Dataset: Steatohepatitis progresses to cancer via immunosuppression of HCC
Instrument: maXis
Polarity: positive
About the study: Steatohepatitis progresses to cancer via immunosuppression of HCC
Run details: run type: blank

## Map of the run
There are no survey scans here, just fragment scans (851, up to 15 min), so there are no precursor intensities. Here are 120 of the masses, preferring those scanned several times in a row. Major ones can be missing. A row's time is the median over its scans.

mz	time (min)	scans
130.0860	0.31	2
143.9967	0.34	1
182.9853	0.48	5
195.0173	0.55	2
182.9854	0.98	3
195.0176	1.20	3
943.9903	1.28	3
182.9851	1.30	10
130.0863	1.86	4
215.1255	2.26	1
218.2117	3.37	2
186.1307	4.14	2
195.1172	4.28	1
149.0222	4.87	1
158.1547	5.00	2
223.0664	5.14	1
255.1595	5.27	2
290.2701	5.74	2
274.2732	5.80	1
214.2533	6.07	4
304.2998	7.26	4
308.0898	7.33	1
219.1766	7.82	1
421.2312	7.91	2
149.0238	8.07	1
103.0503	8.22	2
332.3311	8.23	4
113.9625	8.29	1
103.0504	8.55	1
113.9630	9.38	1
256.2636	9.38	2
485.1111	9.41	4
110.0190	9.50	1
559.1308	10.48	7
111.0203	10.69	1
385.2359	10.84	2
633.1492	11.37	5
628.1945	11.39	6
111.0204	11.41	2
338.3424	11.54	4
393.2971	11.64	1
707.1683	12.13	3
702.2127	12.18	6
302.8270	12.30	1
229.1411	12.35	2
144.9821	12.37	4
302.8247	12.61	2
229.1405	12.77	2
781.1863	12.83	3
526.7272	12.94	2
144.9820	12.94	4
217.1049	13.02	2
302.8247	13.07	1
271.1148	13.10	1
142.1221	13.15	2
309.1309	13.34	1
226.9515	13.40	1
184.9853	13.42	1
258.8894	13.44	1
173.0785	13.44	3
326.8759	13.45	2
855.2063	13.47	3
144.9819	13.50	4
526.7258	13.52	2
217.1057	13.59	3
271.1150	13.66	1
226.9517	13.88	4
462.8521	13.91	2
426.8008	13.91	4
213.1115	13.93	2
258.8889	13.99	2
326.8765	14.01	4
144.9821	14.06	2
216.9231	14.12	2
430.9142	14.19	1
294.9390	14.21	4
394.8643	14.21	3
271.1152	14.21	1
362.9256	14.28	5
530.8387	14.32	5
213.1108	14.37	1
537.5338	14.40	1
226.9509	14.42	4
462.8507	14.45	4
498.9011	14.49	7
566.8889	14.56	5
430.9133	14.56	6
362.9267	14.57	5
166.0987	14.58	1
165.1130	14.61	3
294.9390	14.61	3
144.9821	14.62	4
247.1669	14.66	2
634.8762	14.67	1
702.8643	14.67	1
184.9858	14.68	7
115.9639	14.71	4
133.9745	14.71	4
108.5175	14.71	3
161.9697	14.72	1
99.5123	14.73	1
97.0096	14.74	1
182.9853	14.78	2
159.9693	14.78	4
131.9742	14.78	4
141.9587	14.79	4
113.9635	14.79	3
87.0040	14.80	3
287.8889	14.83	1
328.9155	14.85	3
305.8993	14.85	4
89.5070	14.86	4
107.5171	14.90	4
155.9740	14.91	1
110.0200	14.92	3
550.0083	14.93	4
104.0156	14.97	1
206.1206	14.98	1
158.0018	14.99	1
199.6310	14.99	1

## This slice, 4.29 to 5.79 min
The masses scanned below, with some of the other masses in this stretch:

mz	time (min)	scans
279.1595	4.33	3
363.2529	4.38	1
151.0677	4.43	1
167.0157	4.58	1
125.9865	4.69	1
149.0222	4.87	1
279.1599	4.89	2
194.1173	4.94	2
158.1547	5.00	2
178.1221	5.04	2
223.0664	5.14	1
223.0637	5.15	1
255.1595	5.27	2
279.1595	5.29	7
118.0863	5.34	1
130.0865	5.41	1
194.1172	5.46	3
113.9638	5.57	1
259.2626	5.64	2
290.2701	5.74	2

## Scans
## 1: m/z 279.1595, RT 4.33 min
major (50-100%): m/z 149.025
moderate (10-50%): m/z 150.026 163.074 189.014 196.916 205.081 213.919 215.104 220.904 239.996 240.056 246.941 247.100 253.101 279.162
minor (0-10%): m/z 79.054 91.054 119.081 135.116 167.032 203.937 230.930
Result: The ion is C16H23O4+. Some main peaks are unassigned, so the spectrum may be mixed.

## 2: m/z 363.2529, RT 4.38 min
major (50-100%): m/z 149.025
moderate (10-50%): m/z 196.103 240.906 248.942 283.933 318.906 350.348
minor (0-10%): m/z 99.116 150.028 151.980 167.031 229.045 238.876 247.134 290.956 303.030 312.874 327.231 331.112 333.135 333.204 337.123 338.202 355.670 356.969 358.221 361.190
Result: Tentatively Diheptyl phthalate, CCCCCCCOC(=O)c1ccccc1C(=O)OCCCCCCC or a related isomer (C22H34O4, [M+H]+). Likely class: Benzene and substituted derivatives.
Assigned peaks:
- 99.116 = C7H15+
- 149.025 = C8H5O3+
- 247.134 = C15H19O3+ (loss of C7H16O)
- 327.231 = C22H31O2+ (loss of 2 H2O)
- 333.204 = C20H29O4+ (loss of C2H6)
Possible structures for C22H34O4 [M+H]+ (probability):
- Diheptyl phthalate, CCCCCCCOC(=O)c1ccccc1C(=O)OCCCCCCC 0.24
- Diisoheptyl phthalate, CC(C)CCCCOC(=O)c1ccccc1C(=O)OCCCCC(C)C 0.09
- CCCCCCCOC(=O)c1ccccc1C(=O)OC(C)CCC(C)C 0.04
- CCCC(C)CCOC(=O)c1ccccc1C(=O)OCCC(C)C(C)C 0.03
- something else 0.60

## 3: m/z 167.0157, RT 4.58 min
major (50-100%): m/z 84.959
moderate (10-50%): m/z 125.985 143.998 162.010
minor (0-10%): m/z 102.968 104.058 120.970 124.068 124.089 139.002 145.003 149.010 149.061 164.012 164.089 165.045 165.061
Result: Probably not a sample metabolite as such: manganese adduct ion, MnC6H10NO+.

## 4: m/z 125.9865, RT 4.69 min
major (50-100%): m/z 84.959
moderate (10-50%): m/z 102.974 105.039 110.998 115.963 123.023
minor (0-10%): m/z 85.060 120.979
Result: Probably not a sample metabolite as such: calcium adduct ion, CaC3H4NO2+.

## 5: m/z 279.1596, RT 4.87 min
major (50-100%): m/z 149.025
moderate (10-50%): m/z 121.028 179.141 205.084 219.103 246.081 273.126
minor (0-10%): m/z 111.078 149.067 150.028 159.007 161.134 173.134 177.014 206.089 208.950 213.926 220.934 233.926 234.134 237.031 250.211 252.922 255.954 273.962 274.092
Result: Tentatively Dibutyl phthalate, CCCCOC(=O)c1ccccc1C(=O)OCCCC or a related isomer (C16H22O4, [M+H]+). Likely class: Benzene and substituted derivatives.
Assigned peaks:
- 121.028 = C7H5O2+ (loss of C9H18O2)
- 149.025 = C8H5O3+ (loss of C8H18O)
- 161.134 = C12H17+ (loss of C4H6O4)
- 173.134 = C13H17+ (loss of C3H6O4)
- 179.141 = C12H19O+ (loss of C4H4O3)
- 205.084 = C12H13O3+ (loss of C4H10O)
- 219.103 = C13H15O3+ (loss of C3H8O)
Possible structures for C16H22O4 [M+H]+ (probability):
- Dibutyl phthalate, CCCCOC(=O)c1ccccc1C(=O)OCCCC 0.18
- Diisobutyl phthalate, CC(C)COC(=O)c1ccccc1C(=O)OCC(C)C 0.04
- something else 0.78

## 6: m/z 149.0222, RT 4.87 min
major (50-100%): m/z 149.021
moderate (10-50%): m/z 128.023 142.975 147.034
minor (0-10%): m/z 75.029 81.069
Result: Best ion formula, uncertain: C8H5O3+. Possibly formed in the source.

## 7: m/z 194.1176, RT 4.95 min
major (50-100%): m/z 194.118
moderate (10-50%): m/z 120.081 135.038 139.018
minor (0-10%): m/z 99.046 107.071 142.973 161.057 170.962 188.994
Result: Best ion formula, uncertain: C11H16NO2+. A better scan would help confirm this.

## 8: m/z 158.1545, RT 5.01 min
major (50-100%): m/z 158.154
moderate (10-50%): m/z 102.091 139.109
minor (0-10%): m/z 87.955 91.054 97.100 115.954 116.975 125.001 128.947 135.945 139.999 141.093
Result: Best ion formula, uncertain: C9H20NO+. A better scan would help confirm this.

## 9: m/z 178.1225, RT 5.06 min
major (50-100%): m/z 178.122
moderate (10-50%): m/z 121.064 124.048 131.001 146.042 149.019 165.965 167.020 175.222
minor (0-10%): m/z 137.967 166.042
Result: The ion is C11H16NO+. A better scan would help confirm this. Some main peaks are unassigned, so the spectrum may be mixed.

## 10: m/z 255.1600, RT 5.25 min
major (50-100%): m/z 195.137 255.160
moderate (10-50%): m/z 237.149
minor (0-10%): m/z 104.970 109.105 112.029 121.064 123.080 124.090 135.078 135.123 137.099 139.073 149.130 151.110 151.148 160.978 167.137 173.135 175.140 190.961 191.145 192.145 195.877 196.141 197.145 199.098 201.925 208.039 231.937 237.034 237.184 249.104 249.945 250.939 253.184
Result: Best ion formula, uncertain: C14H23O4+. A better scan would help confirm this.
Assigned peaks:
- 121.064 = C8H9O+ (loss of C6H14O3)
- 123.080 = C8H11O+ (loss of C6H12O3)
- 151.148 = C11H19+ (loss of C3H4O4)
- 195.137 = C12H19O2+ (loss of C2H4O2)
- 199.098 = C10H15O4+ (loss of C4H8)
- 237.149 = C14H21O3+ (loss of H2O)
- 255.160 = C14H23O4+ precursor

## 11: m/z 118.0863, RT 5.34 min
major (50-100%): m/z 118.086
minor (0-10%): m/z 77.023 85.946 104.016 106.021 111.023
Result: Best ion formula, uncertain: C5H12NO2+.

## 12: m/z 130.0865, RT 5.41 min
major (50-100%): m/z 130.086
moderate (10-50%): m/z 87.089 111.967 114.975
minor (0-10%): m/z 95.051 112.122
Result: Best ion formula, uncertain: C6H12NO2+.

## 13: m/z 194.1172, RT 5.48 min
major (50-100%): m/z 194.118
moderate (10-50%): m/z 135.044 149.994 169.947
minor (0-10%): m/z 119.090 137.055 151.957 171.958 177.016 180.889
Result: Best ion formula, uncertain: C11H16NO2+.

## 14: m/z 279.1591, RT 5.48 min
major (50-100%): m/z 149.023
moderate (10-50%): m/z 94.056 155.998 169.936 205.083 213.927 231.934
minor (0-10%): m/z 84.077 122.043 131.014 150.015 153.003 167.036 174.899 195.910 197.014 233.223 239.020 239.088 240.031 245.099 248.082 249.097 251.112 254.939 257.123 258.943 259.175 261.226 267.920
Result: Tentatively Dibutyl phthalate, CCCCOC(=O)c1ccccc1C(=O)OCCCC or a related isomer (C16H22O4, [M+H]+). Likely class: Benzene and substituted derivatives.
Assigned peaks:
- 149.023 = C8H5O3+ (loss of C8H18O)
Possible structures for C16H22O4 [M+H]+ (probability):
- Dibutyl phthalate, CCCCOC(=O)c1ccccc1C(=O)OCCCC 0.24
- Diisobutyl phthalate, CC(C)COC(=O)c1ccccc1C(=O)OCC(C)C 0.04
- something else 0.72

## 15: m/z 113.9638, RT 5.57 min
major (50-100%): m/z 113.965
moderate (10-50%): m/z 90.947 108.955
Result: Likely inorganic or metal-containing ion.

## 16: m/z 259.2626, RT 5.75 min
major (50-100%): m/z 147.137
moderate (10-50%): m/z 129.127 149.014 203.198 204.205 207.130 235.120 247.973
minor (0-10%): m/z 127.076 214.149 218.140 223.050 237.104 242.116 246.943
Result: By mass alone: 147.137 C8H19O2+. Candidate ion formulas, none certain: C16H35O2+, score 0.08.

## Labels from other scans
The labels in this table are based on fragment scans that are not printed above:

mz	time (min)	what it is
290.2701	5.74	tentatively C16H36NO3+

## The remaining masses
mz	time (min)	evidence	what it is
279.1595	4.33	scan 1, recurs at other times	probably C16H23O4+ (the spectrum may be mixed) (perhaps background, or a peak's tail)
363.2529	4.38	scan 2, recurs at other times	tentatively Diheptyl phthalate or an isomer, C22H34O4 [M+H]+, usually a lab contaminant (perhaps background, or a peak's tail)
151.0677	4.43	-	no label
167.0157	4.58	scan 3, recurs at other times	probably a manganese adduct ion (perhaps background, or a peak's tail)
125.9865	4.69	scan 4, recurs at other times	probably a calcium adduct ion (perhaps background, or a peak's tail)
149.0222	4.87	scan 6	tentatively C8H5O3+
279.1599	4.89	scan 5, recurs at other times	tentatively Dibutyl phthalate or an isomer, C16H22O4 [M+H]+, usually a lab contaminant (perhaps background, or a peak's tail)
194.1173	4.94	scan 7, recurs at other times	tentatively C11H16NO2+ (perhaps background, or a peak's tail)
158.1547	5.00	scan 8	tentatively C9H20NO+
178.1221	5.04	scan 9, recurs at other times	probably C11H16NO+ (the spectrum may be mixed) (perhaps background, or a peak's tail)
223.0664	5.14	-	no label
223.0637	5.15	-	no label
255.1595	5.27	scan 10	tentatively C14H23O4+
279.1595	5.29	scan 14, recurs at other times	tentatively Dibutyl phthalate or an isomer, C16H22O4 [M+H]+, usually a lab contaminant (perhaps background, or a peak's tail)
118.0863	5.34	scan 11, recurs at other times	tentatively C5H12NO2+ (perhaps background, or a peak's tail)
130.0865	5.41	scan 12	tentatively C6H12NO2+
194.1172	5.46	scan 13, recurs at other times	tentatively C11H16NO2+ (perhaps background, or a peak's tail)
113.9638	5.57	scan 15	probably an inorganic or metal-containing ion
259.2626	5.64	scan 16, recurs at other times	no label (perhaps background, or a peak's tail)